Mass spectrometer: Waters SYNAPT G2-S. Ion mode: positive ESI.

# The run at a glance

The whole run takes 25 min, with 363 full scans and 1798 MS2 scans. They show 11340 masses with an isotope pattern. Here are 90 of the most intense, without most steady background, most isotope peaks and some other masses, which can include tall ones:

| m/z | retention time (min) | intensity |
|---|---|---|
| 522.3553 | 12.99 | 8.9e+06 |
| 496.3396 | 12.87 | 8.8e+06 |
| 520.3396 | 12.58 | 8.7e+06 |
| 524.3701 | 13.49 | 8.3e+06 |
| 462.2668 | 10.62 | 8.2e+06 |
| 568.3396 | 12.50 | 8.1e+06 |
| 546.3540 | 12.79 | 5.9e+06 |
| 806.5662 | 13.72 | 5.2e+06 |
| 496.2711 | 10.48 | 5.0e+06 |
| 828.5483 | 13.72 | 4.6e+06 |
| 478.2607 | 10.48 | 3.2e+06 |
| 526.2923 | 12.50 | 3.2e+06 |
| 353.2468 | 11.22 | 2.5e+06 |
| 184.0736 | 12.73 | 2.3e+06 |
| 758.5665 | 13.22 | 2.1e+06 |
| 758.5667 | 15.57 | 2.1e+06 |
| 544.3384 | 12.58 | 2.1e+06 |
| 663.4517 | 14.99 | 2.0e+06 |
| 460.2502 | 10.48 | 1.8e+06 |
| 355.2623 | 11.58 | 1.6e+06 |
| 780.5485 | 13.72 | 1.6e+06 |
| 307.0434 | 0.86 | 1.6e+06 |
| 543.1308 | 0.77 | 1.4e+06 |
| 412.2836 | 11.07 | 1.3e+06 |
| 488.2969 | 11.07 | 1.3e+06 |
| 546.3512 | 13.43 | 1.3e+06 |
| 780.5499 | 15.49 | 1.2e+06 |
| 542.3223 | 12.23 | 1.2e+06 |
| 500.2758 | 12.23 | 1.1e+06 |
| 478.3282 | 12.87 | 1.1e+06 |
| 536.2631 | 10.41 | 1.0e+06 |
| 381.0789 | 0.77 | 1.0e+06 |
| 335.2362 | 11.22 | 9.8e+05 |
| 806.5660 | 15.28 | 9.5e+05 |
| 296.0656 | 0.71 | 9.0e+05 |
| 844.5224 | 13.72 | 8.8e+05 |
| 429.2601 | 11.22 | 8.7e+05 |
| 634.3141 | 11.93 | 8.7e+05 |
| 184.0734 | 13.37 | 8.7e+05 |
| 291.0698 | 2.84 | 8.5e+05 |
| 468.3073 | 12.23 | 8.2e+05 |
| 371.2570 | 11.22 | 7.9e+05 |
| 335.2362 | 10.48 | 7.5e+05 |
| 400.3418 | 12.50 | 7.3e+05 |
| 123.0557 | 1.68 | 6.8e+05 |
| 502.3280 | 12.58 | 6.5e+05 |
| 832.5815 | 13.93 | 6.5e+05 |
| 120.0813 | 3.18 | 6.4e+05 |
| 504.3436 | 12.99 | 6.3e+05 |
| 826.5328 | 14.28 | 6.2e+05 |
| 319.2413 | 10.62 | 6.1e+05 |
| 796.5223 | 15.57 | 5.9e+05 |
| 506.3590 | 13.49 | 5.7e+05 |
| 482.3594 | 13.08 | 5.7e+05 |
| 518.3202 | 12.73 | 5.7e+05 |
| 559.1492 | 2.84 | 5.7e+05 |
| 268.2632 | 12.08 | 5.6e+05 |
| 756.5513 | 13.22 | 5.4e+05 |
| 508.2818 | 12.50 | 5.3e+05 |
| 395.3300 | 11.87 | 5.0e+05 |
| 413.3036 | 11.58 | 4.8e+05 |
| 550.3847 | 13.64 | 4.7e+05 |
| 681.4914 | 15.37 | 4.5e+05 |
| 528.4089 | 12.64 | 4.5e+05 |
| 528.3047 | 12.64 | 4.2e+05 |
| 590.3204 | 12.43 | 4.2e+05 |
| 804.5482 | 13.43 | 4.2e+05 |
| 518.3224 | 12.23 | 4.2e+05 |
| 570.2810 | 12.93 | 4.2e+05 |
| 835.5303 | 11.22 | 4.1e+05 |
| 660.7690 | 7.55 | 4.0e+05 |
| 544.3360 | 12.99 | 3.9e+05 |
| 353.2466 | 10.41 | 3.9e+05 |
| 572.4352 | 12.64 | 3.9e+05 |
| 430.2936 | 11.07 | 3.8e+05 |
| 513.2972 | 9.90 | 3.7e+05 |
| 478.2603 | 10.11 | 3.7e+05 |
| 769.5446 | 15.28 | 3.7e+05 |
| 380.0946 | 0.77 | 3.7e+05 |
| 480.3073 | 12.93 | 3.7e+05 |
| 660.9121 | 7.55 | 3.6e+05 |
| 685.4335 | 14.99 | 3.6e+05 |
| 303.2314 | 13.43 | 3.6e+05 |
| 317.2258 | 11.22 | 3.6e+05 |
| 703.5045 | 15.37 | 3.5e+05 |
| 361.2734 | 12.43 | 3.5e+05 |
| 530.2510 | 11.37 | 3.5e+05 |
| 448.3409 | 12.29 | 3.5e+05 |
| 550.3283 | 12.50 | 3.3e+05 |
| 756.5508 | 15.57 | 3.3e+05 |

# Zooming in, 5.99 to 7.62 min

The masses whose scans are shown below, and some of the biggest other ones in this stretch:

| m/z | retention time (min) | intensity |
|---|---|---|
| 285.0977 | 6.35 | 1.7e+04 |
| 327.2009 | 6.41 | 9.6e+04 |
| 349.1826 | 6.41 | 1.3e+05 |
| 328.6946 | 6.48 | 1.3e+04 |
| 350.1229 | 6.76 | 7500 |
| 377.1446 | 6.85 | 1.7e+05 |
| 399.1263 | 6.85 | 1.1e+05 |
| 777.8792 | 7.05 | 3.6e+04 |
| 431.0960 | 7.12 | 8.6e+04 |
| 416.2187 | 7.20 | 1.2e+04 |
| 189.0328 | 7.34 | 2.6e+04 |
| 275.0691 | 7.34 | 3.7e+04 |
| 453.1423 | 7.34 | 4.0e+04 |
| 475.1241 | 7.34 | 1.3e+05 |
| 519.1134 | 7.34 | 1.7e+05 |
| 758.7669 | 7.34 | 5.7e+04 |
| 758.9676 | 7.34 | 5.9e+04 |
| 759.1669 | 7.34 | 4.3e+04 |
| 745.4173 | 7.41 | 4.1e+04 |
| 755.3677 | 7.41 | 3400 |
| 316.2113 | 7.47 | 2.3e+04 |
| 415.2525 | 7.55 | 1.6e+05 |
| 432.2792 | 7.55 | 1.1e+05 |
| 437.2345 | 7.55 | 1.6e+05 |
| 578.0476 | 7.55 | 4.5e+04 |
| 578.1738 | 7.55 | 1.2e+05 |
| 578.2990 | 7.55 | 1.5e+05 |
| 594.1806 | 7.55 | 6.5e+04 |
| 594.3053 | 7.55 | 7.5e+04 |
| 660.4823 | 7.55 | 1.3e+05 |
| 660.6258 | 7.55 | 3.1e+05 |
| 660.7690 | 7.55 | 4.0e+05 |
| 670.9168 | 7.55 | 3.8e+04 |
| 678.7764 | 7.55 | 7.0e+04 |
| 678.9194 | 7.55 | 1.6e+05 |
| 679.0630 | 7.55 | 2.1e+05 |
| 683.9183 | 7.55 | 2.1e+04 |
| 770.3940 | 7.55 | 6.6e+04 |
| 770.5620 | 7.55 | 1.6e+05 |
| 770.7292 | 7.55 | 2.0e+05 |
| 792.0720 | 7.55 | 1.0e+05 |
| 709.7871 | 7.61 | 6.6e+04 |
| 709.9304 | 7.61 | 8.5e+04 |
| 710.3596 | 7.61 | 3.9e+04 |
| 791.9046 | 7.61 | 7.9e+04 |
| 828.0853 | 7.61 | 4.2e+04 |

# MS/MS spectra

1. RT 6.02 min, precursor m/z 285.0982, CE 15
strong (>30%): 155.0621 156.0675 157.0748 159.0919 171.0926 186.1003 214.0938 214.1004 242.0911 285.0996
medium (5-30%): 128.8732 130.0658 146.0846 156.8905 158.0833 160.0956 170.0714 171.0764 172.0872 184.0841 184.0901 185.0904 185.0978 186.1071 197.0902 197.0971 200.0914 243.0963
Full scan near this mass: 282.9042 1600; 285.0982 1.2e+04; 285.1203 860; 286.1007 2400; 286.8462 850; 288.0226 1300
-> By mass alone: 172.0872 C10H10N3+, 171.0926 C11H11N2+, 171.0764 C7H11N2O3+, 170.0714 C10H8N3+, 159.0919 C10H11N2+, 130.0658 C9H8N+. Possible markers: 159.0919 (tryptophan immonium), 130.0658 (indole methylene).

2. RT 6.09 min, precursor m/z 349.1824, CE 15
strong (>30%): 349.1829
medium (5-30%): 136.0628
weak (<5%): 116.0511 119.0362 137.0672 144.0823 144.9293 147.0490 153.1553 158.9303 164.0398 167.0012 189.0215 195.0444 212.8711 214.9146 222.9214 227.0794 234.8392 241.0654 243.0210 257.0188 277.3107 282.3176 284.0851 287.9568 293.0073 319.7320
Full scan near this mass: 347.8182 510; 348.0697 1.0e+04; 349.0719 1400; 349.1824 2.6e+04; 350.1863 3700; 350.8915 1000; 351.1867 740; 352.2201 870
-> Not annotated.

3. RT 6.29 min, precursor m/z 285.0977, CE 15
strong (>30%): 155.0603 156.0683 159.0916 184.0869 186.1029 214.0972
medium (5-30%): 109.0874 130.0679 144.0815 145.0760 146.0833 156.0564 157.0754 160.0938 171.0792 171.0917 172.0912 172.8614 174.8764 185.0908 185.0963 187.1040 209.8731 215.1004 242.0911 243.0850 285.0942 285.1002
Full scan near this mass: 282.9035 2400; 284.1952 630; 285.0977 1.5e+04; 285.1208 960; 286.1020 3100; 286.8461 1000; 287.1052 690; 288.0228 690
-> Mass differences fit C5H7NO3 to 156.0564. Candidate ion formulas, none certain: C14H13N4O3+, score 0.68. If right, neutral C14H12N4O3, [M+H]+. Assuming C14H13N4O3+: assigned product ions: 214.0972 C12H12N3O+, 186.1029 C11H12N3+, 184.0869 C11H10N3+, 171.0917 C11H11N2+, 159.0916 C10H11N2+, 156.0564 C9H6N3+, 155.0603 C10H7N2+, 145.0760 C9H9N2+, 144.0815 C10H10N+.

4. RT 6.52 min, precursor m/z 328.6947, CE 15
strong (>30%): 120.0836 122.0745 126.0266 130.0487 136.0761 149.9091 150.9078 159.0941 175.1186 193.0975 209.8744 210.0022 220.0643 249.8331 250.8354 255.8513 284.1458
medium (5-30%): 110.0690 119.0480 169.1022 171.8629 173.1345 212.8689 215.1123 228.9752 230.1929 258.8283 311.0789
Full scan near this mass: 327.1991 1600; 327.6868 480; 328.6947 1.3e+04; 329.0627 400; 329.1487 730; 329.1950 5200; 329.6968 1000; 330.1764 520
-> No confident match or formula.

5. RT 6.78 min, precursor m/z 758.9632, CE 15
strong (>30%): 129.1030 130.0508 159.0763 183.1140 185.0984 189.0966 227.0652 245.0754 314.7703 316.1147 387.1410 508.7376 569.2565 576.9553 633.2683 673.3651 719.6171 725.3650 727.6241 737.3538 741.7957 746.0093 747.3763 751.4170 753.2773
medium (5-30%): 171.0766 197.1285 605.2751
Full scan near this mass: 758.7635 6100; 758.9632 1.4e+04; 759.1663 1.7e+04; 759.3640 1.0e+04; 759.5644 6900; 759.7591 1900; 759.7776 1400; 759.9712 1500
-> By mass alone: 171.0766 C7H11N2O3+, 159.0763 C6H11N2O3+, 130.0508 C5H8NO3+, 129.1030 C6H13N2O+. The spectrum may be mixed.

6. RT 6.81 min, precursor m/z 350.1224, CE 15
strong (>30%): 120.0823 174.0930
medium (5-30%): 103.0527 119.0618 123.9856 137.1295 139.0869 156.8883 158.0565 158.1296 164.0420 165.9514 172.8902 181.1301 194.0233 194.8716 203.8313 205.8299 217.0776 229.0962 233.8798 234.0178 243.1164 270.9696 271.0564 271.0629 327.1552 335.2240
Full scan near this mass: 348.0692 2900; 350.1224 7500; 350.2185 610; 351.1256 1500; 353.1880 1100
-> Ion formula probably C17H20NO7+. Some main peaks are unassigned, so the spectrum may be mixed.

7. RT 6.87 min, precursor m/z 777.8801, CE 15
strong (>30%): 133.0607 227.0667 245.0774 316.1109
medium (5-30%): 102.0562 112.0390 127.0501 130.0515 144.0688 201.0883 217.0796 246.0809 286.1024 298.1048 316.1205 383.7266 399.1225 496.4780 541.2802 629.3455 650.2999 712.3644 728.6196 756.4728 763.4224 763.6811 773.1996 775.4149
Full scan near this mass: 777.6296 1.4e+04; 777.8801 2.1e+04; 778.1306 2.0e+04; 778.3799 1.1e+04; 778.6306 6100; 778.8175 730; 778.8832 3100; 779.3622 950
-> Likely multiply charged ion. Another ion of the same compound would help confirm this. The spectrum may be mixed.

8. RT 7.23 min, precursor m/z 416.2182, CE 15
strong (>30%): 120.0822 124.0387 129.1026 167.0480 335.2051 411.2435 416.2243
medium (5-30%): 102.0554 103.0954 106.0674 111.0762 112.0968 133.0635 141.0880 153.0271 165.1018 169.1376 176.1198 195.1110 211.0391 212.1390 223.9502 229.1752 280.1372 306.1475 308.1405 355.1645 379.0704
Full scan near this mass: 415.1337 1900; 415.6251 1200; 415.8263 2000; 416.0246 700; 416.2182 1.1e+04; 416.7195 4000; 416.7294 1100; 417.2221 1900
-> By mass alone: 129.1026 C6H13N2O+, 102.0554 C4H8NO2+. The spectrum may be mixed.

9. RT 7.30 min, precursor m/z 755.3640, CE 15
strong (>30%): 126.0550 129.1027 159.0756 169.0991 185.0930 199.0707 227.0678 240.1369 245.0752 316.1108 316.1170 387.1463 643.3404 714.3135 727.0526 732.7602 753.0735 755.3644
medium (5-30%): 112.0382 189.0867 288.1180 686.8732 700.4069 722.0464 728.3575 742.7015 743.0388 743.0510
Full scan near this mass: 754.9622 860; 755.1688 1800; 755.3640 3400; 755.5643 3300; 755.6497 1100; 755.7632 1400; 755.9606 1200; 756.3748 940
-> By mass alone: 129.1027 C6H13N2O+. The spectrum may be mixed.

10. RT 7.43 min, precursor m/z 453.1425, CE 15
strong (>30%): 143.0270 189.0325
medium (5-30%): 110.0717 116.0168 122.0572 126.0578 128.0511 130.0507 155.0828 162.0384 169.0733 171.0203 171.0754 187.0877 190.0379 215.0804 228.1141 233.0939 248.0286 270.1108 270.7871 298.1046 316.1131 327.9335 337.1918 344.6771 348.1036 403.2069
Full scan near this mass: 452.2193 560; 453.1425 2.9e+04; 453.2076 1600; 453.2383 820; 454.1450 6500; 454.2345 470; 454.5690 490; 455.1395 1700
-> By mass alone: 130.0507 C5H8NO3+, 110.0717 C5H8N3+. Candidate ion formulas, none certain: C19H25N4O7S+, score 0.38.

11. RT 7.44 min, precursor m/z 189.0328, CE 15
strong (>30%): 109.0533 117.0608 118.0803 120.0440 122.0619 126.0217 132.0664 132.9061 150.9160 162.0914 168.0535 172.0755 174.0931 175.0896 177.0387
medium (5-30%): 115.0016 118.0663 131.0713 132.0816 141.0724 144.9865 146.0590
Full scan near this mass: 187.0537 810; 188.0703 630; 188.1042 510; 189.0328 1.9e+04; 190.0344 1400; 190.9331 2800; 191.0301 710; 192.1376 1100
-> No annotation.

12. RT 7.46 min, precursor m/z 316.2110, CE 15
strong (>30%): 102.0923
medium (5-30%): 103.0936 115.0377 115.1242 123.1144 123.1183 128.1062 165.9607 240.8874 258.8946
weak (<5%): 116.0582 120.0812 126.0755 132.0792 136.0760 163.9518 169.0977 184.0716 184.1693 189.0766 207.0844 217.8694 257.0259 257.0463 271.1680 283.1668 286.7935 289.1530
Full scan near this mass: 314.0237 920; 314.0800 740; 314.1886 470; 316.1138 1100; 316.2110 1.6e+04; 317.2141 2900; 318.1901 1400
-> Ion formula probably C16H30NO5+.
Annotated peaks: m/z 184.1693 C11H22NO+; m/z 136.0760 C8H10NO+; m/z 102.0923 C5H12NO+

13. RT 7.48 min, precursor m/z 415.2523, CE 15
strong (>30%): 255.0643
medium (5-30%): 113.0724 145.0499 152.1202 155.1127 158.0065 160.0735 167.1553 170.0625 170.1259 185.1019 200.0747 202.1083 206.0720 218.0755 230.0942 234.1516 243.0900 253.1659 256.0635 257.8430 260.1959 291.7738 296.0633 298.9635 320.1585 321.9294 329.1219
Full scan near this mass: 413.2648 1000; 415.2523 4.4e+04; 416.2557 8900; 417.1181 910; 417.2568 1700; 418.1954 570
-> By mass alone: 167.1553 C10H19N2+.

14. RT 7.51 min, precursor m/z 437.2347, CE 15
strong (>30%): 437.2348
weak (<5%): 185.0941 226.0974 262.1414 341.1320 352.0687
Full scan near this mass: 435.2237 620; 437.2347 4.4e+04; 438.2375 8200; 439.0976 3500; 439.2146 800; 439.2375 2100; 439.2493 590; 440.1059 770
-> Ion formula probably C18H38NaO10+. Another ion of the same compound would help confirm this.

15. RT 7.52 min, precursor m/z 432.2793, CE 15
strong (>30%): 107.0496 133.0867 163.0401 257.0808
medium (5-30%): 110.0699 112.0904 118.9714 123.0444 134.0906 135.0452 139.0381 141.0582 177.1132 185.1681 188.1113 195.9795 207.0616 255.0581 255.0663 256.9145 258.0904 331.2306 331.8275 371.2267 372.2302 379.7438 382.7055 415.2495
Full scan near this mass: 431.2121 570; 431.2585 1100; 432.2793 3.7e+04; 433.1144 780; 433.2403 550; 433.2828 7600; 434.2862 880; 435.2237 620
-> Appears at about the same time as scan 14, and together they fit one molecule, C18H38O10, as [M+Na]+ there and [M+NH4]+ here. That would make the ion C18H42NO10+.

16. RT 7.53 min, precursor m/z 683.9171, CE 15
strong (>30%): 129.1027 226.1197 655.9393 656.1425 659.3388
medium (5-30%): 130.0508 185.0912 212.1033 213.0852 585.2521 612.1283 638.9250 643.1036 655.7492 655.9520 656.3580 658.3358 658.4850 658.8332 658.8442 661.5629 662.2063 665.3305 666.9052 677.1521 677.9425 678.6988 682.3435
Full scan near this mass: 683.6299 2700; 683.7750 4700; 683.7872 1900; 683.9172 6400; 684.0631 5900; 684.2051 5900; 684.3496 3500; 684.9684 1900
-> By mass alone: 130.0508 C5H8NO3+, 129.1027 C6H13N2O+. The spectrum may be mixed.

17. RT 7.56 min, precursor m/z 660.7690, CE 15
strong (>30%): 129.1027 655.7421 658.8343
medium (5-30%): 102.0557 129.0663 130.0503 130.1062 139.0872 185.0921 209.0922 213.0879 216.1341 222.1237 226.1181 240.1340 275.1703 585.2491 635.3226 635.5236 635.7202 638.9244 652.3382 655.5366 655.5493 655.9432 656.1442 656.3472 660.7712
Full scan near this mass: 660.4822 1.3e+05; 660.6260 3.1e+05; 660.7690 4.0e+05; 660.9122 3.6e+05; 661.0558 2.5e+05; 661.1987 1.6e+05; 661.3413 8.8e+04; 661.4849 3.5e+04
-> By mass alone: 139.0872 C7H11N2O+, 130.0503 C5H8NO3+, 129.1027 C6H13N2O+, 129.0663 C5H9N2O2+, 102.0557 C4H8NO2+. The spectrum may be mixed.

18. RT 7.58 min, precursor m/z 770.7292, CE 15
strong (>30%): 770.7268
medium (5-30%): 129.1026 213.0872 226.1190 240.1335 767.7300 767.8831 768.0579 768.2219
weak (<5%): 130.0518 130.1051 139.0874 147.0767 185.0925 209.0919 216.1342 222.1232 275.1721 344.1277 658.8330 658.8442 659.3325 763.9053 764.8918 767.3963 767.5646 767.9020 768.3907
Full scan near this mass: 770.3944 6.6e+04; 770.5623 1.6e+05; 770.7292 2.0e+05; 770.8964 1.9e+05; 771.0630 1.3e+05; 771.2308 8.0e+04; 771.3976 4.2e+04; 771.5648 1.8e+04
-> By mass alone: 147.0767 C5H11N2O3+, 139.0874 C7H11N2O+, 129.1026 C6H13N2O+. The spectrum may be mixed.

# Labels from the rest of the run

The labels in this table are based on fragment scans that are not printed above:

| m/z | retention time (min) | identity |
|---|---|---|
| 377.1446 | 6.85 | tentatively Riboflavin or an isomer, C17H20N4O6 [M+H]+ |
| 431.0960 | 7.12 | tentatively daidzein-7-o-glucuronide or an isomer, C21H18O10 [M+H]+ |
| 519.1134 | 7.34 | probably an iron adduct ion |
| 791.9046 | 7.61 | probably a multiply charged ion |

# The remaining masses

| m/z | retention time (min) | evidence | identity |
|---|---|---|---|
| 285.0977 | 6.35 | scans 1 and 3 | unknown |
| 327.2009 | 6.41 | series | probably an ethoxylated polymer, one of a series with steps of C2H4O |
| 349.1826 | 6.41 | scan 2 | unknown |
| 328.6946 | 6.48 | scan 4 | unknown |
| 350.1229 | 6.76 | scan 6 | tentatively C17H20NO7+ (the spectrum may be mixed) |
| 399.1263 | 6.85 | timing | probably [M+Na]+ of the molecule that gives 377.1446 (tentatively Riboflavin or an isomer) |
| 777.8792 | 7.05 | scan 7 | probably a multiply charged ion |
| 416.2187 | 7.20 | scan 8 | unknown |
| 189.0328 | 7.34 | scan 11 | unknown |
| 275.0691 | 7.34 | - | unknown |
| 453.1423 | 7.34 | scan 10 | unknown |
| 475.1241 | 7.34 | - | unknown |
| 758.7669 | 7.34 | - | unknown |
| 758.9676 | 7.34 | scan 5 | unknown |
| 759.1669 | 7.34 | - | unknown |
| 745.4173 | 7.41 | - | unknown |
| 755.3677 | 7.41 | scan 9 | unknown |
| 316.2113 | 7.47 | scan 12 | tentatively C16H30NO5+ |
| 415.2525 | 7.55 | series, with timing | probably [M+H]+ of the molecule that gives 437.2345 (tentatively C18H38O10), in a PEG-type series, so probably a contaminant |
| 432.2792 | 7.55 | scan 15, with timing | probably [M+NH4]+ of the molecule that gives 437.2345 (tentatively C18H38O10), in a PEG-type series, so probably a contaminant |
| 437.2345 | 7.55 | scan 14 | tentatively C18H38NaO10+, which with 415.2525 and 432.2792 fits [M+Na]+ of C18H38O10, in a PEG-type series, so probably a contaminant |
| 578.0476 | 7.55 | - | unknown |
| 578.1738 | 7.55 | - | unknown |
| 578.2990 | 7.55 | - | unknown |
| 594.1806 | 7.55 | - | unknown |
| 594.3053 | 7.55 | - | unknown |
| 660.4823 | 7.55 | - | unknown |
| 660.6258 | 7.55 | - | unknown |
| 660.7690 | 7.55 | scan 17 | unknown |
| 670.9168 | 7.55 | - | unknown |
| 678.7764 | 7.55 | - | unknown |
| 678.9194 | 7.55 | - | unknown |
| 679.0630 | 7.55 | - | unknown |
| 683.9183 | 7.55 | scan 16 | unknown |
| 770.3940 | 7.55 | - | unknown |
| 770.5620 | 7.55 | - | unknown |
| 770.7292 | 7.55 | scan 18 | unknown |
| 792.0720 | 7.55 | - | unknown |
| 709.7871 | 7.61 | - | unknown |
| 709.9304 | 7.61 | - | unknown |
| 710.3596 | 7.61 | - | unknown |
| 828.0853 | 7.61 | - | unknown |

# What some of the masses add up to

- At 6.85 min, 2 masses probably come from one molecule, tentatively Riboflavin or an isomer (C17H20N4O6): 377.1446 [M+H]+ and 399.1263 [M+Na]+.
- At 7.55 min, 3 masses probably come from one molecule, C18H38O10, in a PEG-type series, so probably a contaminant: 437.2345 [M+Na]+, 415.2525 [M+H]+ and 432.2792 [M+NH4]+.